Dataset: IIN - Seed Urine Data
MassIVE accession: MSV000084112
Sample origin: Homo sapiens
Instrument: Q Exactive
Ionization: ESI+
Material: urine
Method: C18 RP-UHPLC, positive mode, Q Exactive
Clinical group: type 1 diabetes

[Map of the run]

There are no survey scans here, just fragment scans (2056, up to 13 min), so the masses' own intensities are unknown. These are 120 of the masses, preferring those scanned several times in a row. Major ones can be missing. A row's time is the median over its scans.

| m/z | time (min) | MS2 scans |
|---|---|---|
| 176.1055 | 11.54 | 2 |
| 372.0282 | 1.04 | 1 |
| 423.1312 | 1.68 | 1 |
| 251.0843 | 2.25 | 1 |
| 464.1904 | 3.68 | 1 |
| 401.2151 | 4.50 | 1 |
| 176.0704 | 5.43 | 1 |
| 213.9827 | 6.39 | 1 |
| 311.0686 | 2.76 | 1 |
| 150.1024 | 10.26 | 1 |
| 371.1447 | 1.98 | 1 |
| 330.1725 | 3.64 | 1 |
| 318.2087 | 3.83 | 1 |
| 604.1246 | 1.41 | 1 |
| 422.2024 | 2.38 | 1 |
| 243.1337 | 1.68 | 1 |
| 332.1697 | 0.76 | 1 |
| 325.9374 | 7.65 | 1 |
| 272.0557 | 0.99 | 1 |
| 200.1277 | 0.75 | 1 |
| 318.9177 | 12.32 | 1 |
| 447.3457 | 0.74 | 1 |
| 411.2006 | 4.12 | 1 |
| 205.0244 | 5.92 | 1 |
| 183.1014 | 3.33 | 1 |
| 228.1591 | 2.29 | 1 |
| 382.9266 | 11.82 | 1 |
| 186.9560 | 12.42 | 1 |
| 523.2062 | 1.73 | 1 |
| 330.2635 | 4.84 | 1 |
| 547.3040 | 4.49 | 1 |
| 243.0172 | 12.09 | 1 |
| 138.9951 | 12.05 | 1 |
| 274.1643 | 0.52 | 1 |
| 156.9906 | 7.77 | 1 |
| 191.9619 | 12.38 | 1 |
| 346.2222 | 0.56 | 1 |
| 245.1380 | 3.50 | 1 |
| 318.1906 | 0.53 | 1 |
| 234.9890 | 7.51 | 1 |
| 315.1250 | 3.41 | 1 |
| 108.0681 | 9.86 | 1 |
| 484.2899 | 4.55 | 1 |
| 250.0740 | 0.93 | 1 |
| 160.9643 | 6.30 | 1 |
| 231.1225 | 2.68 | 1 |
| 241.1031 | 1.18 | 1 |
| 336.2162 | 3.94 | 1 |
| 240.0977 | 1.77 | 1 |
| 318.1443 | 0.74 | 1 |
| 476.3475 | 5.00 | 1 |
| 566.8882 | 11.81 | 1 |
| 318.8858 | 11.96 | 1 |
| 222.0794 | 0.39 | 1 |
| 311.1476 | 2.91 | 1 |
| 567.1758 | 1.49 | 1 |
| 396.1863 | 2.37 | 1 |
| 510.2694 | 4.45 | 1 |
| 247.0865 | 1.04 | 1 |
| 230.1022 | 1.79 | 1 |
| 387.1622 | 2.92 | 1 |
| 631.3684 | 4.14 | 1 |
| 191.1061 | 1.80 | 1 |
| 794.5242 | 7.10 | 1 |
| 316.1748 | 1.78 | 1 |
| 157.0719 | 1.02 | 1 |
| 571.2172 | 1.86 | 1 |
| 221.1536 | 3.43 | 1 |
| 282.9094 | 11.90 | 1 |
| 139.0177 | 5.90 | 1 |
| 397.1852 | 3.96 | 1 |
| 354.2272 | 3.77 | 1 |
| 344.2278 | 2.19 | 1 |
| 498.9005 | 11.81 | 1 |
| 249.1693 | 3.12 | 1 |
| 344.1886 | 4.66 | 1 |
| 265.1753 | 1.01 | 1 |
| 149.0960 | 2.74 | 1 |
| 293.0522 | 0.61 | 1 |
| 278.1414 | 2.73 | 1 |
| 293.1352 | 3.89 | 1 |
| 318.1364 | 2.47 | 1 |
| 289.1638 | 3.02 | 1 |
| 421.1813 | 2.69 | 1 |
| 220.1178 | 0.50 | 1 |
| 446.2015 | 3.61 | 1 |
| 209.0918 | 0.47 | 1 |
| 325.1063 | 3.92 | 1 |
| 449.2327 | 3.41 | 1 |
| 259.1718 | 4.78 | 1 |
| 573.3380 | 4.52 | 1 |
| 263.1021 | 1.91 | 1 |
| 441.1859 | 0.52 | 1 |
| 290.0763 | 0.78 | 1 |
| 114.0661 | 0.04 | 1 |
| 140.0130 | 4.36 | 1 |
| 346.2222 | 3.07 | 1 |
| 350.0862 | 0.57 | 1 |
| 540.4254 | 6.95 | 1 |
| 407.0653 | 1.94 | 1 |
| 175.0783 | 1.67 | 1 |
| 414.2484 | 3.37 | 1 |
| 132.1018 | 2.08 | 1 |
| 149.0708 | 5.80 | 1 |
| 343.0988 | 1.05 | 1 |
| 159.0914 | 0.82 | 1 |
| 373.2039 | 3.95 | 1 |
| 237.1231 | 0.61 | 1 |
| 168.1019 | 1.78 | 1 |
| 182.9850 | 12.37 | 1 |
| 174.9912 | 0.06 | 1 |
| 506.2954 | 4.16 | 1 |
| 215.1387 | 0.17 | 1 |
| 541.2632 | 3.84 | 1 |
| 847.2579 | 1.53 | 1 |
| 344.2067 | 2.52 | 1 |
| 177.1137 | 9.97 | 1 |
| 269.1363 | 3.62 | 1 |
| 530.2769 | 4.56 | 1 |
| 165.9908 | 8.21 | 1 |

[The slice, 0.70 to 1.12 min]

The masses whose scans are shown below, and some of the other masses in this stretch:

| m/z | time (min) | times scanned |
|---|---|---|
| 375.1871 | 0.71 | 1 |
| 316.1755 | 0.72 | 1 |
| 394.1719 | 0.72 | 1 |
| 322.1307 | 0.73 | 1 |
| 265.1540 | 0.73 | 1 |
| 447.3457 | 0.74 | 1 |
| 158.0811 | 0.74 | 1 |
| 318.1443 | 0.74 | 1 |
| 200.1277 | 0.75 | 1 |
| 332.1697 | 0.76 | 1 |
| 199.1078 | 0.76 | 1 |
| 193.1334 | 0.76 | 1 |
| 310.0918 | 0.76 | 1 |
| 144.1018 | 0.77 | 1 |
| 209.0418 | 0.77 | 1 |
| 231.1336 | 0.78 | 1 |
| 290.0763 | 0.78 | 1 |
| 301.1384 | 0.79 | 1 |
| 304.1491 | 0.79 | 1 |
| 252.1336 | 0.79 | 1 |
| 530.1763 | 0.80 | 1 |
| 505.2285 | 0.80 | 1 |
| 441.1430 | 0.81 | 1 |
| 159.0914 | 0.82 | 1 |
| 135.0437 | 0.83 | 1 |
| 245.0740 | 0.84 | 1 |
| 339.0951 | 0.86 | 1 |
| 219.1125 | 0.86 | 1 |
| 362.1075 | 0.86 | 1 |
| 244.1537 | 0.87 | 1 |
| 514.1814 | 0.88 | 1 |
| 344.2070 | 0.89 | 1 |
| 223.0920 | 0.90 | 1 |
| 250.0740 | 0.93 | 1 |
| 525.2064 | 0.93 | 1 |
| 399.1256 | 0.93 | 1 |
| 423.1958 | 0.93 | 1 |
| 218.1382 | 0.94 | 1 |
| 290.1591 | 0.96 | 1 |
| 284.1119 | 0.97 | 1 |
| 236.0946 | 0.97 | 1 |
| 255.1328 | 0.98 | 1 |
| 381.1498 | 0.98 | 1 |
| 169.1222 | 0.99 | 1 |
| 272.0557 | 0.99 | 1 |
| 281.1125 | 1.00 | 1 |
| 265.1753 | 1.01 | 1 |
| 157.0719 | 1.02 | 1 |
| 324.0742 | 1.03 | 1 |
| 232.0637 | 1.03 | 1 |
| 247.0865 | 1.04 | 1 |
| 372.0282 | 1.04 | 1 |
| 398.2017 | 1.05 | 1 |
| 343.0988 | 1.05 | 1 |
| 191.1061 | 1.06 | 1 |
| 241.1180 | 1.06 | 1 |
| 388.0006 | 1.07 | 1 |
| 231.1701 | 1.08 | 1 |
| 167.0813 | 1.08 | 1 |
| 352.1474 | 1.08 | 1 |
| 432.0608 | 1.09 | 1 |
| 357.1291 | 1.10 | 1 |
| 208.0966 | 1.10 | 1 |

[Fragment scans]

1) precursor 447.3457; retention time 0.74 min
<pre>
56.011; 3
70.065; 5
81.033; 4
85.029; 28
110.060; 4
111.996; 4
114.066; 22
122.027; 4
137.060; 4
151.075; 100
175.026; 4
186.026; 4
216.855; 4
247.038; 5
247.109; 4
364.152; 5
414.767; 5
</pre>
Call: Tentative composition C28H47O4+. Estimated probability 0.67.
Annotated peaks: m/z 151.075 C9H11O2+; m/z 137.060 C8H9O2+; m/z 85.029 C4H5O2+
Candidates for C28H46O4 [M+H]+, with the chance of each: 13'-Carboxy-gamma-tocopherol, Cc1c(O)cc2c(c1C)OC(C)(CCCC(C)CCCC(C)CCCC(C)C(=O)O)CC2: 0.16; Cc1cc(O)cc2c1OC(C)(CCCC(C)CCCC(C)CCC(C)C(C)C(=O)O)CC2: 0.04; something else: 0.80

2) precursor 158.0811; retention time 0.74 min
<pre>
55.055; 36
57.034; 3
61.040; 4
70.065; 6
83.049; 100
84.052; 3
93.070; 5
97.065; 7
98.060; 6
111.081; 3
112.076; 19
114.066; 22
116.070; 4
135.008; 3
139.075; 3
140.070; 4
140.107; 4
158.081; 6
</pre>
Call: Likely formula C7H11NO3 ([M+H]+, ion C7H12NO3+). Estimated probability 0.90.
Annotated peaks: m/z 158.081 precursor; m/z 112.076 C6H10NO+ loss of CH2O2; m/z 98.060 C5H8NO+ loss of C2H4O2; m/z 97.065 C6H9O+ loss of CH3NO2; m/z 83.049 C5H7O+ loss of C2H5NO2; m/z 70.065 C4H8N+ loss of C3H4O3; m/z 55.055 C4H7+
Candidates for C7H11NO3 [M+H]+, with the chance of each: Tiglylglycine, CC=C(C)C(=O)NCC(=O)O: 0.18; CC(C)=CC(=O)NCC(=O)O: 0.07; something else: 0.75

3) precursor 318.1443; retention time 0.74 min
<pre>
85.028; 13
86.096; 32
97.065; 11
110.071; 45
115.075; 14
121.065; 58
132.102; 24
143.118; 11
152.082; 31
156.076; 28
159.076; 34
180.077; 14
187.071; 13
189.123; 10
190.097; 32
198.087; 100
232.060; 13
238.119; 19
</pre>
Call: Likely formula C16H19N3O4 ([M+H]+, ion C16H20N3O4+). Estimated probability 0.84. Likely class: Carboxylic acids and derivatives.
Annotated peaks: m/z 238.119 C11H16N3O3+ loss of C5H4O; m/z 232.060 C12H10NO4+ loss of C4H10N2; m/z 198.087 C8H12N3O3+; m/z 190.097 C10H12N3O+; m/z 187.071 C7H11N2O4+; m/z 180.077 C8H10N3O2+; m/z 159.076 C6H11N2O3+; m/z 156.076 C6H10N3O2+; m/z 152.082 C7H10N3O+; m/z 143.118 C7H15N2O+; m/z 132.102 C6H14NO2+; m/z 121.065 C8H9O+; m/z 115.075 C6H11O2+; m/z 110.071 C5H8N3+; m/z 97.065 C6H9O+; m/z 86.096 C5H12N+; m/z 85.028 C4H5O2+

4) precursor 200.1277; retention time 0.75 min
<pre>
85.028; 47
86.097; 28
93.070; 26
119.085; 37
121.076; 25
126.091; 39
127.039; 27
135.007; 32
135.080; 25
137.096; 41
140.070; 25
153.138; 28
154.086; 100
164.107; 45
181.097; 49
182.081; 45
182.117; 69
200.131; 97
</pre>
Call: Losses from the precursor: H2O to 182.117, 2 H2O to 164.107, C2H6O to 154.086. Low-mass fragments fit 154.086 C8H12NO2+, 140.070 C7H10NO2+, 137.096 C9H13O+, 127.039 C6H7O3+, 126.091 C7H12NO+, 121.076 C7H9N2+, 93.070 C7H9+, 86.097 C5H12N+, 85.028 C4H5O2+. Formula: undetermined. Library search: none.

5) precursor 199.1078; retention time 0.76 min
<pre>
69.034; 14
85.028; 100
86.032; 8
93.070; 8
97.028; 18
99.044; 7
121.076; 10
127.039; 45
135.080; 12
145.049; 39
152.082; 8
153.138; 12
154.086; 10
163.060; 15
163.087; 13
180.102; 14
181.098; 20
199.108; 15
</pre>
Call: Losses from the precursor: H2O to 181.098, 2 H2O to 163.087. Low-mass fragments fit 154.086 C8H12NO2+, 152.082 C7H10N3O+, 135.080 C9H11O+, 127.039 C6H7O3+, 121.076 C7H9N2+, 99.044 C5H7O2+, 97.028 C5H5O2+, 93.070 C7H9+, 85.028 C4H5O2+, 69.034 C4H5O+. Formula: undetermined. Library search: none.

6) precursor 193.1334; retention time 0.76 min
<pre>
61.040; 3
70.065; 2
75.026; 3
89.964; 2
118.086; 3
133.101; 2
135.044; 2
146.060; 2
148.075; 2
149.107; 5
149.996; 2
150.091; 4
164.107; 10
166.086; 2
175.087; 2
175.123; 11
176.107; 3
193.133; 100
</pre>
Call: Likely formula C11H16N2O ([M+H]+, ion C11H17N2O+). Estimated probability 0.72.
Annotated peaks: m/z 193.133 precursor; m/z 176.107 C11H14NO+ loss of NH3; m/z 175.123 C11H15N2+ loss of H2O; m/z 164.107 C10H14NO+ loss of CH3N; m/z 150.091 C9H12NO+ loss of C2H5N; m/z 149.107 C9H13N2+ loss of C2H4O; m/z 148.075 C9H10NO+ loss of C2H7N; m/z 133.101 C10H13+ loss of CH4N2O; m/z 70.065 C4H8N+

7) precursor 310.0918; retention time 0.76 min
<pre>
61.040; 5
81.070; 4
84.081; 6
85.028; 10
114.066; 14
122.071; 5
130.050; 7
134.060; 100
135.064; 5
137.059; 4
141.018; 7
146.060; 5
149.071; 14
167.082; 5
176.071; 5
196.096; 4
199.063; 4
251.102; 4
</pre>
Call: [M+H]+ of C14H15NO7; a weak lead is Indoxyl-beta-glucuronide, O=C(O)C1OC(Oc2c[nH]c3ccccc23)C(O)C(O)C1O or something close to it. Estimated probability 0.55. Likely class: Organooxygen compounds.
Annotated peaks: m/z 176.071 C10H10NO2+; m/z 146.060 C9H8NO+; m/z 141.018 C6H5O4+; m/z 134.060 C8H8NO+; m/z 130.050 C5H8NO3+; m/z 85.028 C4H5O2+; m/z 84.081 C5H10N+; m/z 81.070 C6H9+
Candidates for C14H15NO7 [M+H]+, with the chance of each: Indoxyl-beta-glucuronide, O=C(O)C1OC(Oc2c[nH]c3ccccc23)C(O)C(O)C1O: 0.23; O=C(Oc1c[nH]c2ccccc12)C1OC(O)(CO)C(O)C1O: 0.05; something else: 0.72

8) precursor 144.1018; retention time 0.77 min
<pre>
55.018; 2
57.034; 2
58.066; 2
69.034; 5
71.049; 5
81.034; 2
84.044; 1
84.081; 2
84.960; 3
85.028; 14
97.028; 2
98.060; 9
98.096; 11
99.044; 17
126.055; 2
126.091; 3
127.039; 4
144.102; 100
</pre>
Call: Ion formula C7H14NO2+; adduct and structure open. Estimated probability 1.00.
Annotated peaks: m/z 144.102 precursor; m/z 126.091 C7H12NO+ loss of H2O; m/z 99.044 C5H7O2+ loss of C2H7N; m/z 98.096 C6H12N+ loss of CH2O2; m/z 98.060 C5H8NO+ loss of C2H6O; m/z 85.028 C4H5O2+ loss of C3H9N; m/z 84.081 C5H10N+ loss of C2H4O2; m/z 84.044 C4H6NO+ loss of C3H8O; m/z 81.034 C5H5O+; m/z 71.049 C4H7O+ loss of C3H7NO; m/z 69.034 C4H5O+ loss of C3H9NO; m/z 58.066 C3H8N+ loss of C4H6O2; m/z 57.034 C3H5O+ loss of C4H9NO; m/z 55.018 C3H3O+ loss of C4H11NO

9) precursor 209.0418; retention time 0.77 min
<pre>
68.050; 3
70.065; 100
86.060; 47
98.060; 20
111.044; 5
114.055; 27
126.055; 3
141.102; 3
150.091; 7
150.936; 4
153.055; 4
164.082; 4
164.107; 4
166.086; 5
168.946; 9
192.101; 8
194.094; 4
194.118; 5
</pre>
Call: Formula: undetermined. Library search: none.

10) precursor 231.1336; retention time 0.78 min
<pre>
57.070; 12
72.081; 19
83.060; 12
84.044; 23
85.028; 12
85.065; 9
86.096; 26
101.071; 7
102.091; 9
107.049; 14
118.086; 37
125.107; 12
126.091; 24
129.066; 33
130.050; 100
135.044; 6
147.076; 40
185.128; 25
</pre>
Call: Likely formula C10H18N2O4 ([M+H]+, ion C10H19N2O4+). Estimated probability 0.97. Likely class: Carboxylic acids and derivatives.
Annotated peaks: m/z 185.128 C9H17N2O2+ loss of CH2O2; m/z 147.076 C5H11N2O3+ loss of C5H8O; m/z 135.044 C8H7O2+; m/z 130.050 C5H8NO3+; m/z 129.066 C5H9N2O2+; m/z 126.091 C7H12NO+; m/z 125.107 C7H13N2+; m/z 118.086 C5H12NO2+; m/z 107.049 C7H7O+; m/z 102.091 C5H12NO+; m/z 101.071 C4H9N2O+; m/z 86.096 C5H12N+; m/z 85.065 C5H9O+; m/z 85.028 C4H5O2+; m/z 84.044 C4H6NO+; m/z 83.060 C4H7N2+; m/z 72.081 C4H10N+; m/z 57.070 C4H9+
Candidates for C10H18N2O4 [M+H]+, with the chance of each: valerylglutamine, CCCCC(=O)NC(CCC(N)=O)C(=O)O: 0.21; isovalerylglutamine, CC(C)CC(=O)NC(CCC(N)=O)C(=O)O: 0.06; something else: 0.73

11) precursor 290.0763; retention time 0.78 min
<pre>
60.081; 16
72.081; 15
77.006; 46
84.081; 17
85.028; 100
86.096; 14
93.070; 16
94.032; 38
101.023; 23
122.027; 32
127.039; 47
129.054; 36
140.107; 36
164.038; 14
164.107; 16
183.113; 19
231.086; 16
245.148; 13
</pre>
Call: Low-mass fragments fit 129.054 C6H9O3+, 127.039 C6H7O3+, 101.023 C4H5O3+, 93.070 C7H9+, 86.096 C5H12N+, 85.028 C4H5O2+, 84.081 C5H10N+, 72.081 C4H10N+, 60.081 C3H10N+. Formula: undetermined. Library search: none.

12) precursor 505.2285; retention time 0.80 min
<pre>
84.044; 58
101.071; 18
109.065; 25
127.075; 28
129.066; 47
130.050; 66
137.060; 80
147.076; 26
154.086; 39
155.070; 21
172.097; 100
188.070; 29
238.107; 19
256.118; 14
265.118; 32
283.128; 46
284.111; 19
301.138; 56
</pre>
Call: Likely formula C24H32N4O8 ([M+H]+, ion C24H33N4O8+). Estimated probability 0.79.
Annotated peaks: m/z 301.138 C13H21N2O6+; m/z 284.111 C11H16N4O5+•; m/z 283.128 C13H19N2O5+; m/z 265.118 C13H17N2O4+; m/z 256.118 C12H18NO5+; m/z 238.107 C12H16NO4+; m/z 188.070 C11H10NO2+; m/z 172.097 C8H14NO3+; m/z 155.070 C8H11O3+; m/z 154.086 C8H12NO2+; m/z 147.076 C5H11N2O3+; m/z 137.060 C8H9O2+; m/z 130.050 C5H8NO3+; m/z 129.066 C5H9N2O2+; m/z 127.075 C7H11O2+; m/z 109.065 C7H9O+; m/z 101.071 C4H9N2O+; m/z 84.044 C4H6NO+

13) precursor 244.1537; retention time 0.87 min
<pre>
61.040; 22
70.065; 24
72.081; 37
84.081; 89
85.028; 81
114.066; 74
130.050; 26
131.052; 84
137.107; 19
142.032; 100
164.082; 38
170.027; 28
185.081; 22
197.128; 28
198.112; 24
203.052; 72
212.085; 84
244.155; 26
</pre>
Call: Ion formula C12H22NO4+; adduct and structure open. This scan alone may not settle the call.

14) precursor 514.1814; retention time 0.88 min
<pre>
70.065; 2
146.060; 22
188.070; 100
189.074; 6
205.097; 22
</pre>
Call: Formula candidates: C25H28N3O9+, score 0.43. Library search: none.

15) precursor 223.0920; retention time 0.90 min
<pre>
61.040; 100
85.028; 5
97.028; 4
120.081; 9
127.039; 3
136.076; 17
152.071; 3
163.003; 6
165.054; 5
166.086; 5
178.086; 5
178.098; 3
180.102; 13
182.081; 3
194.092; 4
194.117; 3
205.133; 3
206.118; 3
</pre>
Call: [M+H]+ of C7H14N2O6; a weak lead is NC(=O)NC1OC(CO)C(O)C(O)C1O or something close to it. Estimated probability 0.51. Likely class: Organooxygen compounds.
Annotated peaks: m/z 97.028 C5H5O2+; m/z 85.028 C4H5O2+
Candidates for C7H14N2O6 [M+H]+, with the chance of each: NC(=O)NC1OC(CO)C(O)C(O)C1O: 0.38; something else: 0.62

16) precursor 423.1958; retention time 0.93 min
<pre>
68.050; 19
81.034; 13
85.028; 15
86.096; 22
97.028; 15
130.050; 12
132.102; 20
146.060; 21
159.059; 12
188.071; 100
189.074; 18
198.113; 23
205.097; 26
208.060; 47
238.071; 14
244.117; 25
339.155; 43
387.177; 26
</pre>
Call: Low-mass fragments fit 132.102 C6H14NO2+, 130.050 C5H8NO3+, 97.028 C5H5O2+, 86.096 C5H12N+, 85.028 C4H5O2+, 81.034 C5H5O+, 68.050 C4H6N+. Formula: undetermined. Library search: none.

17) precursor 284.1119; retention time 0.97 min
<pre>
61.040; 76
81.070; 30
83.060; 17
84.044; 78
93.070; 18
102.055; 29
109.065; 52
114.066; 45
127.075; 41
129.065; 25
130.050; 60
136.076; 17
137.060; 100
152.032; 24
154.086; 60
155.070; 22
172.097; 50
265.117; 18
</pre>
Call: Tentative composition C13H18NO6+. Estimated probability 0.60.
Annotated peaks: m/z 172.097 C8H14NO3+; m/z 155.070 C8H11O3+; m/z 154.086 C8H12NO2+; m/z 137.060 C8H9O2+; m/z 136.076 C8H10NO+; m/z 130.050 C5H8NO3+; m/z 127.075 C7H11O2+; m/z 109.065 C7H9O+; m/z 102.055 C4H8NO2+; m/z 93.070 C7H9+; m/z 84.044 C4H6NO+; m/z 81.070 C6H9+

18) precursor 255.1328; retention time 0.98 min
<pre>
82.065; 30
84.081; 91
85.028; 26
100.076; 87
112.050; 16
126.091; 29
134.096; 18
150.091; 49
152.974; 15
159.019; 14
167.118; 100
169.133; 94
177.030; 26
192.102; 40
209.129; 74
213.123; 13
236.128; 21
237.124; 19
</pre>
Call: Likely formula C12H18N2O4 ([M+H]+, ion C12H19N2O4+). Estimated probability 0.78. Likely class: Carboxylic acids and derivatives.
Annotated peaks: m/z 213.123 C10H17N2O3+ loss of C2H2O; m/z 209.129 C11H17N2O2+ loss of CH2O2; m/z 192.102 C11H14NO2+ loss of CH5NO2; m/z 169.133 C9H17N2O+ loss of C3H2O3; m/z 167.118 C9H15N2O+ loss of C3H4O3; m/z 150.091 C9H12NO+; m/z 134.096 C9H12N+; m/z 126.091 C7H12NO+; m/z 100.076 C5H10NO+; m/z 85.028 C4H5O2+; m/z 84.081 C5H10N+; m/z 82.065 C5H8N+
Candidates for C12H18N2O4 [M+H]+, with the chance of each: CC#CC(=O)NCCCCC(NC(C)=O)C(=O)O (in silico): 0.10; 2-acetamido-6-(5-oxo-2H-pyrrol-1-yl)hexanoic acid, CC(=O)NC(CCCCN1CC=CC1=O)C(=O)O: 0.07; something else: 0.83

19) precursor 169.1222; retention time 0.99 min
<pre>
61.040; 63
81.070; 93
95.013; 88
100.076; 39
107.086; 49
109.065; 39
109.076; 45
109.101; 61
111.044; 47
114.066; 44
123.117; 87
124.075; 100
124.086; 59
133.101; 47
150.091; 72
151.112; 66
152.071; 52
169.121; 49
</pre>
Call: Losses from the precursor: H2O to 151.112, 2 H2O to 133.101, CH2O2 to 123.117, C2H4O2 to 109.101. Low-mass fragments fit 151.112 C10H15O+, 124.086 C6H10N3+, 124.075 C7H10NO+, 123.117 C9H15+, 114.066 C4H8N3O+, 111.044 C6H7O2+, 109.101 C8H13+, 109.076 C6H9N2+, 109.065 C7H9O+, 107.086 C8H11+, 100.076 C5H10NO+, 81.070 C6H9+. Formula: undetermined. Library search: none.

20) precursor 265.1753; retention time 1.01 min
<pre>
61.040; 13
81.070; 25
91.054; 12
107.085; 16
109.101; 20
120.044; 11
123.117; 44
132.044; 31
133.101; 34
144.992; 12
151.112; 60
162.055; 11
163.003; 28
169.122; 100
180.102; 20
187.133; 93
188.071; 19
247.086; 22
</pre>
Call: Low-mass fragments fit 81.070 C6H9+. Formula candidates: C11H25N2O5+, score 0.25. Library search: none.

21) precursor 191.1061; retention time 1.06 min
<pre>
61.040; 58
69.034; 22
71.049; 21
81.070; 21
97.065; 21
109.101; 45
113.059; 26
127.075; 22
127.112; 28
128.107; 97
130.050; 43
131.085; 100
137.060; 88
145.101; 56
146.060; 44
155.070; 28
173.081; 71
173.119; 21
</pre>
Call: Tentative composition C12H15O2+. Estimated probability 0.76.
Annotated peaks: m/z 145.101 C11H13+ loss of CH2O2; m/z 137.060 C8H9O2+ loss of C4H6; m/z 131.085 C10H11+ loss of C2H4O2; m/z 127.075 C7H11O2+ loss of C5H4; m/z 113.059 C6H9O2+ loss of C6H6; m/z 109.101 C8H13+ loss of C4H2O2; m/z 97.065 C6H9O+ loss of C6H6O; m/z 81.070 C6H9+; m/z 71.049 C4H7O+; m/z 69.034 C4H5O+

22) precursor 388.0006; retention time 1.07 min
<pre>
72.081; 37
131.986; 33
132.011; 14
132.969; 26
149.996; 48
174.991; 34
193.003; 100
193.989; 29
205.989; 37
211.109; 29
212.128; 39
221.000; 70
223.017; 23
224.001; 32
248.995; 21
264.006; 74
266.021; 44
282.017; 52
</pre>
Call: Reads as iron adduct ion (FeC18H10N3O4+). Estimated probability 0.78.

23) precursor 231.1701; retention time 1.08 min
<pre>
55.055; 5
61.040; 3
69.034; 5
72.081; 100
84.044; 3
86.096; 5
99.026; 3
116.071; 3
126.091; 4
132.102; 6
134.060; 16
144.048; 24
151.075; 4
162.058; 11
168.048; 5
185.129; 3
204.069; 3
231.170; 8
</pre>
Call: Likely formula C11H22N2O3 ([M+H]+, ion C11H23N2O3+). Estimated probability 0.88. Likely class: Carboxylic acids and derivatives.
Annotated peaks: m/z 231.170 precursor; m/z 132.102 C6H14NO2+ loss of C5H9NO; m/z 126.091 C7H12NO+; m/z 86.096 C5H12N+; m/z 72.081 C4H10N+; m/z 69.034 C4H5O+; m/z 55.055 C4H7+
Candidates for C11H22N2O3 [M+H]+, with the chance of each: Valylleucine, CC(C)CC(NC(=O)C(N)C(C)C)C(=O)O: 0.22; ValylIsoleucine, CCC(C)C(NC(=O)C(N)C(C)C)C(=O)O: 0.11; something else: 0.67

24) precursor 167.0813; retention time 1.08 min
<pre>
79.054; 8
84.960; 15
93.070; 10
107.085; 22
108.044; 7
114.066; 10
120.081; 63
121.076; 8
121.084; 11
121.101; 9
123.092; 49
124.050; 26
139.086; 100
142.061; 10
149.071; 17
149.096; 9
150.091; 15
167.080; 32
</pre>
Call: Likely formula C8H10N2O2 ([M+H]+, ion C8H11N2O2+). Estimated probability 0.96.
Annotated peaks: m/z 167.080 precursor; m/z 149.071 C8H9N2O+ loss of H2O; m/z 139.086 C7H11N2O+ loss of CO; m/z 123.092 C7H11N2+ loss of CO2; m/z 121.076 C7H9N2+ loss of CH2O2; m/z 108.044 C6H6NO+ loss of C2H5NO; m/z 93.070 C7H9+ loss of CH2N2O2; m/z 79.054 C6H7+ loss of C2H4N2O2

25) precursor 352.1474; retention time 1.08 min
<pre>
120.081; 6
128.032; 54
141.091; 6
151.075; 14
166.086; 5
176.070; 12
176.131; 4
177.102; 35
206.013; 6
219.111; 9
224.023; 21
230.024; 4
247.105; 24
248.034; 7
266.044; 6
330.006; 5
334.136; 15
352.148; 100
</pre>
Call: Likely formula C14H23N3O6 ([M+Na]+, ion C14H23N3NaO6+). Estimated probability 0.91.
Annotated peaks: m/z 352.148 precursor; m/z 334.136 C14H21N3NaO5+ loss of H2O; m/z 247.105 C11H16N2NaO3+; m/z 219.111 C10H16N2NaO2+; m/z 177.102 C10H13N2O+; m/z 176.070 C10H10NO2+; m/z 166.086 C9H12NO2+; m/z 151.075 C9H11O2+; m/z 141.091 C8H13O2+; m/z 128.032 C3H7NNaO3+; m/z 120.081 C8H10N+

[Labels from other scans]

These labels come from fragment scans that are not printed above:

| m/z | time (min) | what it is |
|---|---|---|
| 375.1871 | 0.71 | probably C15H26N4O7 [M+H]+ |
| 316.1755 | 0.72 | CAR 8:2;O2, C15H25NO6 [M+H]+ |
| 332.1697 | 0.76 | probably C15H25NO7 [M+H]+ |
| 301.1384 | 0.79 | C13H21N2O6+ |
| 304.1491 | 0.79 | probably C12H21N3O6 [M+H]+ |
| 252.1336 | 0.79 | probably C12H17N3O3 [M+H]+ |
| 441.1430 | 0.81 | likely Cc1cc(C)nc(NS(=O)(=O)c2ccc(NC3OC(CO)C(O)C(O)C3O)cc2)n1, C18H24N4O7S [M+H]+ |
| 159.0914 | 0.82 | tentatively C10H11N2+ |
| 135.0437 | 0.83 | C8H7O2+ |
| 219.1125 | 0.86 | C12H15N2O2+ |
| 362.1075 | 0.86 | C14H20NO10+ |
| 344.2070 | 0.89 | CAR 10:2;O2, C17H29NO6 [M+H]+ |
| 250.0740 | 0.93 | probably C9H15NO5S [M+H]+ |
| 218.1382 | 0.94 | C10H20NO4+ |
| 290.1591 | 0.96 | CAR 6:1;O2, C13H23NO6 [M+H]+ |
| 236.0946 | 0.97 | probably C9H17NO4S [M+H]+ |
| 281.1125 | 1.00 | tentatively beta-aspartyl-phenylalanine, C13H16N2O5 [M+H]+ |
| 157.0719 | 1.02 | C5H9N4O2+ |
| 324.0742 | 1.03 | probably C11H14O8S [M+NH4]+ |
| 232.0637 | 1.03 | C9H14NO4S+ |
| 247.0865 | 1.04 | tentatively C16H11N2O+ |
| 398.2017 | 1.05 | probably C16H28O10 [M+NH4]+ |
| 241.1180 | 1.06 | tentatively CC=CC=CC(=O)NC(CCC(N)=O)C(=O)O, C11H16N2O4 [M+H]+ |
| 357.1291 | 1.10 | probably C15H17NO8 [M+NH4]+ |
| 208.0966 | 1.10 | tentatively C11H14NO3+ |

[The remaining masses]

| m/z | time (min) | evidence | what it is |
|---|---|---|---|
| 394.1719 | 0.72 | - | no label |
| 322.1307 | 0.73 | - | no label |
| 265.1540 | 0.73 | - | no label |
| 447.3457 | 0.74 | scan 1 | tentatively C28H47O4+ |
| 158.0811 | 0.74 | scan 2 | probably C7H11NO3 [M+H]+ |
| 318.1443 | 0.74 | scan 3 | probably C16H19N3O4 [M+H]+ |
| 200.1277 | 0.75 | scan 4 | no label |
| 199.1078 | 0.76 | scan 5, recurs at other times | no label (perhaps background, or a peak's tail) |
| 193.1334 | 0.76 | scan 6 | probably C11H16N2O [M+H]+ |
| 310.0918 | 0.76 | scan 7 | tentatively Indoxyl-beta-glucuronide or an isomer, C14H15NO7 [M+H]+ |
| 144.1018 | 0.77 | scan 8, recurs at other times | C7H14NO2+ (perhaps background, or a peak's tail) |
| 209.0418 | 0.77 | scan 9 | no label |
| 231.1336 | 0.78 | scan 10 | probably C10H18N2O4 [M+H]+ |
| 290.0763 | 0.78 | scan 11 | no label |
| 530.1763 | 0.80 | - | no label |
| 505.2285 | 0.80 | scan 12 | probably C24H32N4O8 [M+H]+ |
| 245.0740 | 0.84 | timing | probably [M+Na]+ of the molecule that gives 223.0920 (tentatively NC(=O)NC1OC(CO)C(O)C(O)C1O or an isomer) |
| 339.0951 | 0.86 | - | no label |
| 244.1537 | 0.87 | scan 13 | probably C12H22NO4+ |
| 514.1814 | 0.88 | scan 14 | no label |
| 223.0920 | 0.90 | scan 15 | tentatively NC(=O)NC1OC(CO)C(O)C(O)C1O or an isomer, C7H14N2O6 [M+H]+ |
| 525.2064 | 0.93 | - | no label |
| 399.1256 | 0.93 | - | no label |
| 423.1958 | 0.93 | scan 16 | no label |
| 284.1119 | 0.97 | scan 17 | tentatively C13H18NO6+ |
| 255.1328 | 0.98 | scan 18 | probably C12H18N2O4 [M+H]+ |
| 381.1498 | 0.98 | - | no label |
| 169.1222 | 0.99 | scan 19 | no label |
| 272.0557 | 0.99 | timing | probably [M+Na]+ of the molecule that gives 250.0740 (C9H15NO5S) |
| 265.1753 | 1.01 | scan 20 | no label |
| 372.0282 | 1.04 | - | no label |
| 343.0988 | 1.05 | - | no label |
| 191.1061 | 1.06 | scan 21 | tentatively C12H15O2+ |
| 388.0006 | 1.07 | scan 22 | probably an iron adduct ion |
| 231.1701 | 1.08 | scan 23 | probably C11H22N2O3 [M+H]+ |
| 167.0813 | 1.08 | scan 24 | probably C8H10N2O2 [M+H]+ |
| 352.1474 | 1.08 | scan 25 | probably C14H23N3O6 [M+Na]+ |
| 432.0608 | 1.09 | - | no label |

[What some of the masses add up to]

- At 0.90 min, 2 masses probably come from one molecule, tentatively NC(=O)NC1OC(CO)C(O)C(O)C1O or an isomer (C7H14N2O6): 223.0920 [M+H]+ and 245.0740 [M+Na]+.
- At 0.93 min, 2 masses probably come from one molecule, C9H15NO5S: 250.0740 [M+H]+ and 272.0557 [M+Na]+.